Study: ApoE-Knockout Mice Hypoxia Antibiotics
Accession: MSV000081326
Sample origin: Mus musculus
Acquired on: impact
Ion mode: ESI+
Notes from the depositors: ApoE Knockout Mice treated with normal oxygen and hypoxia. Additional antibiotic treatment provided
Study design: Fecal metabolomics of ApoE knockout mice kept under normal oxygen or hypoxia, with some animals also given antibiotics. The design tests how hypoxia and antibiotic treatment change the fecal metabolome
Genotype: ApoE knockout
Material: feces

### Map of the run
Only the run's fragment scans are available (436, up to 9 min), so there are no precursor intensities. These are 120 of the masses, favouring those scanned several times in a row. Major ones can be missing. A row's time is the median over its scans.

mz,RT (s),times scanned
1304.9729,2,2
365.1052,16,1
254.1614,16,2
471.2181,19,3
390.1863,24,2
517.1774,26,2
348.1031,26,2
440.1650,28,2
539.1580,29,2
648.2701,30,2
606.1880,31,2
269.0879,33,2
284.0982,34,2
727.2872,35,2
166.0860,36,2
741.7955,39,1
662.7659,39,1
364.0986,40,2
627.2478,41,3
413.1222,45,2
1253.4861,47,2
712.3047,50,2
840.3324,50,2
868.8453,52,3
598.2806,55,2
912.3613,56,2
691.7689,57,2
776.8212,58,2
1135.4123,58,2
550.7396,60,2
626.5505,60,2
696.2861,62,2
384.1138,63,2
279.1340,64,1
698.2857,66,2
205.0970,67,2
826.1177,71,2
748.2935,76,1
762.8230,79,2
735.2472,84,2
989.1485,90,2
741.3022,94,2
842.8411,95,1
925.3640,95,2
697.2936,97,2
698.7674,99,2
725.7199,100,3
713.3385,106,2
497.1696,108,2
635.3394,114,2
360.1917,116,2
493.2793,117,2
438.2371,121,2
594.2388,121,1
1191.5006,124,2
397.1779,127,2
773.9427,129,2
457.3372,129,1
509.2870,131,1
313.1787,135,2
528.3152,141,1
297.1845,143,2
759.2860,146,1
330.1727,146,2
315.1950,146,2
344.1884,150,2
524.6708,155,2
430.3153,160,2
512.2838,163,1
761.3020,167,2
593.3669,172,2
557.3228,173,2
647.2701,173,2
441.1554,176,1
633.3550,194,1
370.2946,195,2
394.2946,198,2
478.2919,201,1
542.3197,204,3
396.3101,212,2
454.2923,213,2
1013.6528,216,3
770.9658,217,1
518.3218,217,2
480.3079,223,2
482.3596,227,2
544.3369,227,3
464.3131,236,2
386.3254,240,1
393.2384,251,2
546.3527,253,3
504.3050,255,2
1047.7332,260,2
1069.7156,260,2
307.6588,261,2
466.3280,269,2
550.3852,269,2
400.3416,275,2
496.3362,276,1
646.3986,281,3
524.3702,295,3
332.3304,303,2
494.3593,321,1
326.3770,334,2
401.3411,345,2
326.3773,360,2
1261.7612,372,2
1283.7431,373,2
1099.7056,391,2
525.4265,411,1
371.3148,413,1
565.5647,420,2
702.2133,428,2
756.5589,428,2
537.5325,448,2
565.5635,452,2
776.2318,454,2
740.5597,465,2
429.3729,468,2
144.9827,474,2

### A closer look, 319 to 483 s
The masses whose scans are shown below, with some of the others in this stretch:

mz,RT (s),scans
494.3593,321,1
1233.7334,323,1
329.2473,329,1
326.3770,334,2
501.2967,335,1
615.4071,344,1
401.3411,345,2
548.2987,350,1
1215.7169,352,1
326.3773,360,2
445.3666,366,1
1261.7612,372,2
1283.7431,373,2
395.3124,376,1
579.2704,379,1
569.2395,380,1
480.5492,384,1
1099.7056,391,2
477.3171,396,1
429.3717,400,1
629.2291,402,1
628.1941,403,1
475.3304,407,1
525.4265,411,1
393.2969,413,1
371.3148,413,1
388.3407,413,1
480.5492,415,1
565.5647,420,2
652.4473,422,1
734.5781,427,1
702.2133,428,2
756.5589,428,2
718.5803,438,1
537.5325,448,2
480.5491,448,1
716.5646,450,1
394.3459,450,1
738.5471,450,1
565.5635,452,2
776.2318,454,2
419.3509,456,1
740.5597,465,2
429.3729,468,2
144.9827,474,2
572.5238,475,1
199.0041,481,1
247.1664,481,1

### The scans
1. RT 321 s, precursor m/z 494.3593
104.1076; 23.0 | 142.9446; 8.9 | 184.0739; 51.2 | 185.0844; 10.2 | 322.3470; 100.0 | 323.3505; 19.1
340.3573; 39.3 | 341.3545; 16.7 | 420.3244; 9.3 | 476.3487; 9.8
Likely the lipid LPE O-20:1 (C25H52NO6P, [M+H]+). Confidence 0.78.
Peak formulas, by exact mass: 104.1076 = C5H14NO+; 184.0739 = C5H15NO4P+; 322.3470 = C22H44N+; 340.3573 = C22H46NO+; 420.3244 = C22H47NO4P+; 476.3487 = C25H51NO5P+

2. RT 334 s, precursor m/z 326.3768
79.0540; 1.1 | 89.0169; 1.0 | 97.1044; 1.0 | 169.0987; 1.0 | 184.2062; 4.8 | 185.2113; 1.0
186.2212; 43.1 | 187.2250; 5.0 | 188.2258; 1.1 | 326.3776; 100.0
Tentatively Didecyl-dimethylammonium, CCCCCCCCCC[N+](C)(C)CCCCCCCCCC or a related isomer (C22H48N, [M]+). Confidence 0.54. Class: Organonitrogen compounds. A better scan would help confirm this.
Peak formulas, by exact mass: 184.2062 = C12H26N+; 186.2212 = C12H28N+; 326.3776 = C22H48N+ (precursor)

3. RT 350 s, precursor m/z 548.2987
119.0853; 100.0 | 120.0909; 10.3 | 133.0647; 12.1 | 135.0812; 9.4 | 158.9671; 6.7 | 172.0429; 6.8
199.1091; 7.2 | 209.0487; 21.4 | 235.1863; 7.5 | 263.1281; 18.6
By mass alone: 135.0812 C9H11O+, 119.0853 C9H11+.

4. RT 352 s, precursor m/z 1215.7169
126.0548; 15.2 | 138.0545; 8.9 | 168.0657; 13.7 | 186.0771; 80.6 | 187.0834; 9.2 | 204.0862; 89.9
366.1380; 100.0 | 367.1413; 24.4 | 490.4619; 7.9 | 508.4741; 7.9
By mass alone: 168.0657 C8H10NO3+.

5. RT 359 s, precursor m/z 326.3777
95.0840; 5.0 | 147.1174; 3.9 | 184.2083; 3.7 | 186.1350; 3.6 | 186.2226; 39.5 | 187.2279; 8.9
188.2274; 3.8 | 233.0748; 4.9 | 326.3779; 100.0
Composition C22H48N+; not identified further. A better scan would help confirm this.

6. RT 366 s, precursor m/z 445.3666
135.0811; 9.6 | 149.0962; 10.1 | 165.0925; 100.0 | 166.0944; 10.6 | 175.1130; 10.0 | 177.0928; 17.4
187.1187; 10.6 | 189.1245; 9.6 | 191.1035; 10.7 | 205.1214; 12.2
Composition C29H49O3+; not identified further.

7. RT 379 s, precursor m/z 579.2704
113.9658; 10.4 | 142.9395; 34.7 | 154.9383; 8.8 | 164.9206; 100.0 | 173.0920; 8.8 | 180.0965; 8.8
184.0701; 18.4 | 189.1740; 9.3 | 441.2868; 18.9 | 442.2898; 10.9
Unknown.

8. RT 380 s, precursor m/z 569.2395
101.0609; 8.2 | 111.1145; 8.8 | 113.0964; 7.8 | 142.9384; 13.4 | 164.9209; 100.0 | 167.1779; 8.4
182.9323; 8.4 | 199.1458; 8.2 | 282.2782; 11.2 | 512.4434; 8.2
By mass alone: 167.1779 C12H23+, 113.0964 C7H13O+.

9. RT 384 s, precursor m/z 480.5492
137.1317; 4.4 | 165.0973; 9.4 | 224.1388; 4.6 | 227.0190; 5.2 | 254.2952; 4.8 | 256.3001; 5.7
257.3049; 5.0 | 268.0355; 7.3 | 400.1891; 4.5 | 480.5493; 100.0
Tentative composition C33H70N+. A better scan would help confirm this.

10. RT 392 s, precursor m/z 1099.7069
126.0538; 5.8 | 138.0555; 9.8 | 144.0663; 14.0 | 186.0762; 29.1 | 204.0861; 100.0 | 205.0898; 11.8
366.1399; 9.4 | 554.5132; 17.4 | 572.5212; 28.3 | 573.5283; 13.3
Tentative composition C54H103N2O20+. Confidence 0.75.
Peak formulas, by exact mass: 126.0538 = C6H8NO2+; 138.0555 = C7H8NO2+; 186.0762 = C8H12NO4+; 204.0861 = C8H14NO5+; 366.1399 = C14H24NO10+

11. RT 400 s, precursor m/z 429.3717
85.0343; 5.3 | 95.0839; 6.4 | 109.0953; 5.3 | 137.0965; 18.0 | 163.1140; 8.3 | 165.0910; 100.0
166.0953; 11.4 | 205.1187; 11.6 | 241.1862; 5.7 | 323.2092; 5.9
Composition C29H49O2+; not identified further. A better scan would help confirm this. Confidence 0.95.
Peak formulas, by exact mass: 137.0965 = C9H13O+; 165.0910 = C10H13O2+

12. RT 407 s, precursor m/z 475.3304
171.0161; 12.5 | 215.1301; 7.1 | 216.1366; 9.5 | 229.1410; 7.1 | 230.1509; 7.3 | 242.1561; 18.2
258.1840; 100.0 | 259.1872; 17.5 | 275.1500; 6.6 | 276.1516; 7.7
Tentative composition C31H43N2O2+. A better scan would help confirm this. Confidence 0.68.
Peak formulas, by exact mass: 216.1366 = C14H18NO+; 258.1840 = C17H24NO+

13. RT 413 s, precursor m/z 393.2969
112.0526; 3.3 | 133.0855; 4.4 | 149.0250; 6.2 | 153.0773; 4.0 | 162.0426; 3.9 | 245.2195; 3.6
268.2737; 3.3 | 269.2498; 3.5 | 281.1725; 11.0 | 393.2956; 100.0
Ion C22H42NaO4+, likely [M+Na]+ of C22H42O4; structure open.

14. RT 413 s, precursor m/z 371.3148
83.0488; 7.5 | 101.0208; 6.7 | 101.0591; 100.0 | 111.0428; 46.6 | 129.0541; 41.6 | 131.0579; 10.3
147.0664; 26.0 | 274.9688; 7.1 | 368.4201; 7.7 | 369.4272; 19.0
Elutes with scan 13, and the two masses fit one molecule, C22H42O4, as [M+Na]+ there and [M+H]+ here. Likely Di(2-ethylhexyl) adipate, CCCCC(CC)COC(=O)CCCCC(=O)OCC(CC)CCCC (C22H42O4, [M+H]+). A better scan would help confirm this. Confidence 0.81.
Candidates for C22H42O4 [M+H]+, with the chance of each: Di(2-ethylhexyl) adipate, CCCCC(CC)COC(=O)CCCCC(=O)OCC(CC)CCCC, p=0.81; none of these, p=0.19
Peak formulas, by exact mass: 83.0488 = C5H7O+; 101.0591 = C5H9O2+; 111.0428 = C6H7O2+; 129.0541 = C6H9O3+

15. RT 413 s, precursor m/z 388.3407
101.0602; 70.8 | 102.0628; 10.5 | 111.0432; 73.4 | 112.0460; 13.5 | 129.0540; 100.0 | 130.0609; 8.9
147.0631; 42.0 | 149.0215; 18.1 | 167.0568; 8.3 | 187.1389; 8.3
Comes out with scan 14, and the two masses fit one molecule, C22H42O4, as [M+H]+ there and [M+NH4]+ here. That would make the ion C22H46NO4+.
Peak formulas, by exact mass: 101.0602 = C5H9O2+; 111.0432 = C6H7O2+; 129.0540 = C6H9O3+

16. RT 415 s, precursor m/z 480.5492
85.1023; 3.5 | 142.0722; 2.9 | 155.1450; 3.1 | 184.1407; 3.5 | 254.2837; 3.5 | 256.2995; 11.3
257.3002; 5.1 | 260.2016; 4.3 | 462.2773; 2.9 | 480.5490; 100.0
Composition C33H70N+; not identified further.

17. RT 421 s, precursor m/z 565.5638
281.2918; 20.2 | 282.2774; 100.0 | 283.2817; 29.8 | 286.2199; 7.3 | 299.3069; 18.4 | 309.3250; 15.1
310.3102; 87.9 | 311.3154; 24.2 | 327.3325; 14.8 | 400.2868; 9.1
Tentatively N-[2-(hexadecanoylamino)ethyl]octadecanamide, CCCCCCCCCCCCCCCCCC(=O)NCCNC(=O)CCCCCCCCCCCCCCC or a related isomer (C36H72N2O2, [M+H]+). A better scan would help confirm this. Confidence 0.57.
Peak formulas, by exact mass: 282.2774 = C18H36NO+; 299.3069 = C18H39N2O+; 309.3250 = C20H41N2+; 310.3102 = C20H40NO+

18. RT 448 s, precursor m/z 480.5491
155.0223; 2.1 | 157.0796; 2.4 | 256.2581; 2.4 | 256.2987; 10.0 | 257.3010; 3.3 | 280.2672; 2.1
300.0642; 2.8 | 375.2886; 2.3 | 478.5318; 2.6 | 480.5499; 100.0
Tentative composition C33H70N+.

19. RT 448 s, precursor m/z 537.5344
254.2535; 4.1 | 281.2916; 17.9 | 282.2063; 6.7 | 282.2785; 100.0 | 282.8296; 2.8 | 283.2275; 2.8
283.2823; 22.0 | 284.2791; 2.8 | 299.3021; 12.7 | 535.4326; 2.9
Ion C34H69N2O2+, likely [M+H]+ of C34H68N2O2; structure open. A better scan would help confirm this. Confidence 0.93.
Candidates for C34H68N2O2 [M+H]+, with the chance of each: N-[2-(hexadecanoylamino)ethyl]hexadecanamide, CCCCCCCCCCCCCCCC(=O)NCCNC(=O)CCCCCCCCCCCCCCC, p=0.45; none of these, p=0.55
Peak formulas, by exact mass: 282.2785 = C18H36NO+

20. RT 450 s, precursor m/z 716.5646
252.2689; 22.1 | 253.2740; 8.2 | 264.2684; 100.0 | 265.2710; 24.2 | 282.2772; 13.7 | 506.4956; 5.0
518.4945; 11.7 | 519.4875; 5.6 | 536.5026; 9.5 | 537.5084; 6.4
Tentatively the lipid HexCer 34:1;O3 (C40H77NO9, [M+H]+). Confidence 0.70.
Peak formulas, by exact mass: 252.2689 = C17H34N+; 264.2684 = C18H34N+; 282.2772 = C18H36NO+; 518.4945 = C34H64NO2+; 536.5026 = C34H66NO3+

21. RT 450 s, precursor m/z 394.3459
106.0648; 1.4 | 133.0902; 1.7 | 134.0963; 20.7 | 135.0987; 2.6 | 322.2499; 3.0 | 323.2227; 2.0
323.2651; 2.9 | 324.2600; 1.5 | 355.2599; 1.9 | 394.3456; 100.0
[M+H]+ of C28H43N; best candidate, uncertain: DODPA, CC(C)(C)CC(C)(C)c1ccc(Nc2ccc(C(C)(C)CC(C)(C)C)cc2)cc1. A better scan would help confirm this. Confidence 0.65.
Candidates for C28H43N [M+H]+, with the chance of each: DODPA, CC(C)(C)CC(C)(C)c1ccc(Nc2ccc(C(C)(C)CC(C)(C)C)cc2)cc1, p=0.65; CCC(C)CC(C)(C)c1ccc(Nc2ccc(C(C)(C)CC(C)(C)C)cc2)cc1, p=0.05; none of these, p=0.30
Peak formulas, by exact mass: 106.0648 = C7H8N+; 134.0963 = C9H12N+; 394.3456 = C28H44N+ (precursor)

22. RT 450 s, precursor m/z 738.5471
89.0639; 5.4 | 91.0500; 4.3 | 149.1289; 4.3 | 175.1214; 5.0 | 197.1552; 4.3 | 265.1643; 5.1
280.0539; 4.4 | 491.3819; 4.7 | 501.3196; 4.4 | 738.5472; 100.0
Comes out with scan 20, and together they fit one molecule, C40H77NO9, as [M+H]+ there and [M+Na]+ here. Going by this scan only: Tentative composition C42H77NO7P+. A better scan would help confirm this.

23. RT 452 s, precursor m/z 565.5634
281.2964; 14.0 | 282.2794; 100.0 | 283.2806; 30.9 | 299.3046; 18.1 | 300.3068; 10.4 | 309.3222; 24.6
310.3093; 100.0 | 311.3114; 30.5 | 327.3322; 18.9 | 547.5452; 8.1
[M+H]+ of C36H72N2O2; probably N-[2-(hexadecanoylamino)ethyl]octadecanamide, CCCCCCCCCCCCCCCCCC(=O)NCCNC(=O)CCCCCCCCCCCCCCC or a near isomer. A better scan would help confirm this. Confidence 0.72.
Peak formulas, by exact mass: 282.2794 = C18H36NO+; 299.3046 = C18H39N2O+; 310.3093 = C20H40NO+

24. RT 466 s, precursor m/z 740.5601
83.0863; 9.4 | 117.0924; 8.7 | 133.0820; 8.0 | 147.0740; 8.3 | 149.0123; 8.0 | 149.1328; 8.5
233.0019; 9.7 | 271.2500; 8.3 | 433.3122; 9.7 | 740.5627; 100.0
Tentative composition C42H79NO7P+. A better scan would help confirm this.

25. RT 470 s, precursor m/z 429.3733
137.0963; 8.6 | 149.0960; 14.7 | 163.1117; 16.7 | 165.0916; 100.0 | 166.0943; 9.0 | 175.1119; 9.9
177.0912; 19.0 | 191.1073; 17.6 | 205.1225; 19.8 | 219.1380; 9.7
Composition C29H49O2+; not identified further. Confidence 0.98.
Candidates for C29H48O2 [M+H]+, with the chance of each: Cc1c(C)c2c(c(C)c1O)CCC(C)(C=CCC(C)CCCC(C)CCCC(C)C)O2, p=0.26; none of these, p=0.74
Peak formulas, by exact mass: 137.0963 = C9H13O+; 149.0960 = C10H13O+; 163.1117 = C11H15O+; 165.0916 = C10H13O2+; 175.1119 = C12H15O+; 177.0912 = C11H13O2+; 191.1073 = C12H15O2+; 205.1225 = C13H17O2+; 219.1380 = C14H19O2+

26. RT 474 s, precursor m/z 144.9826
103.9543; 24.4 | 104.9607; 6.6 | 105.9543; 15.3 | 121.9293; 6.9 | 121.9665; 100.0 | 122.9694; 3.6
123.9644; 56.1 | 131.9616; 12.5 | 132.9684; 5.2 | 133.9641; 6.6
Reads as inorganic or metal-containing ion. Confidence 0.80.

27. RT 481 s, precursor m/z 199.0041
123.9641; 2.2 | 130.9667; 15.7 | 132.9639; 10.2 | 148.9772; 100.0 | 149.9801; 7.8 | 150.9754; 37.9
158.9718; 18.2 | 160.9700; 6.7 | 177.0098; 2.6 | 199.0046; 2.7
Reads as inorganic or metal-containing ion. Confidence 0.80.

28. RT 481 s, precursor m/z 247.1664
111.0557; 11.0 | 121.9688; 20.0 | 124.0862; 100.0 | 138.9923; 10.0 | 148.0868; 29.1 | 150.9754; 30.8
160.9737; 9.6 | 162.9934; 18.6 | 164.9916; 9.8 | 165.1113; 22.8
Tentative composition C12H19N6+. A better scan would help confirm this. Confidence 0.73.
Peak formulas, by exact mass: 124.0862 = C6H10N3+; 148.0868 = C8H10N3+

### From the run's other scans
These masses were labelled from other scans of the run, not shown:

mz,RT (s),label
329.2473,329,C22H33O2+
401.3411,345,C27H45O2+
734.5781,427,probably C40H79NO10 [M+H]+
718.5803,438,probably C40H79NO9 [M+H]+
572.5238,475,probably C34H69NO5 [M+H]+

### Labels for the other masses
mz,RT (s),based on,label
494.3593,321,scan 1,"likely LPE O-20:1, C25H52NO6P [M+H]+"
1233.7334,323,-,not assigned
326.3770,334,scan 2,"tentatively Didecyl-dimethylammonium or an isomer, C22H48N [M]+, usually a lab contaminant"
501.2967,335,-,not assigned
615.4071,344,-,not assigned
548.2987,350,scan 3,not assigned
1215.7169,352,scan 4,not assigned
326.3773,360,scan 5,probably C22H48N+
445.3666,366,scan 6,probably C29H49O3+
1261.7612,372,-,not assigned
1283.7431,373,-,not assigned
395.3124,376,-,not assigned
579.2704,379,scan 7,not assigned
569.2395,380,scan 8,not assigned
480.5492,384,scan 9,tentatively C33H70N+
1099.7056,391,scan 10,tentatively C54H103N2O20+
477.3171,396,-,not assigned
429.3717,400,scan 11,probably C29H49O2+
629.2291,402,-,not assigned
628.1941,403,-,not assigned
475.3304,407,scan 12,tentatively C31H43N2O2+
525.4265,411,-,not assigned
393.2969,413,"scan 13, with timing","probably [M+Na]+ of the molecule that gives 371.3148 (likely Di(2-ethylhexyl) adipate), usually a lab contaminant"
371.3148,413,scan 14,"likely Di(2-ethylhexyl) adipate, C22H42O4 [M+H]+, usually a lab contaminant"
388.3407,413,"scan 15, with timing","probably [M+NH4]+ of the molecule that gives 371.3148 (likely Di(2-ethylhexyl) adipate), usually a lab contaminant"
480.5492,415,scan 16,probably C33H70N+
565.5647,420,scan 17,"tentatively N-[2-(hexadecanoylamino)ethyl]octadecanamide or an isomer, C36H72N2O2 [M+H]+, usually a lab contaminant"
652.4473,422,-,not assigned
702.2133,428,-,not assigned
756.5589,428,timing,probably [M+Na]+ of the molecule that gives 734.5781 (C40H79NO10)
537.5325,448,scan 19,probably C34H68N2O2 [M+H]+
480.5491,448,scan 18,tentatively C33H70N+
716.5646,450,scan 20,"tentatively HexCer 34:1;O3, C40H77NO9 [M+H]+"
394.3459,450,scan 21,"tentatively DODPA, C28H43N [M+H]+, usually a lab contaminant"
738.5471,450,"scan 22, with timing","tentatively C42H77NO7P+, though it may just be [M+Na]+ of the molecule that gives 716.5646 (tentatively HexCer 34:1;O3)"
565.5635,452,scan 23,"likely N-[2-(hexadecanoylamino)ethyl]octadecanamide or an isomer, C36H72N2O2 [M+H]+, usually a lab contaminant"
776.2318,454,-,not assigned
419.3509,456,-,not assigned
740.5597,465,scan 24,tentatively C42H79NO7P+
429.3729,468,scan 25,C29H49O2+
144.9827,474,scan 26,probably an inorganic or metal-containing ion
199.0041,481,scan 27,probably an inorganic or metal-containing ion
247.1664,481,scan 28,tentatively C12H19N6+

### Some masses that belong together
- At 413 s, 3 masses probably come from one molecule, likely Di(2-ethylhexyl) adipate (C22H42O4), usually a lab contaminant: 371.3148 [M+H]+, 393.2969 [M+Na]+ and 388.3407 [M+NH4]+.
- At 427 s, 2 masses probably come from one molecule, C40H79NO10: 734.5781 [M+H]+ and 756.5589 [M+Na]+.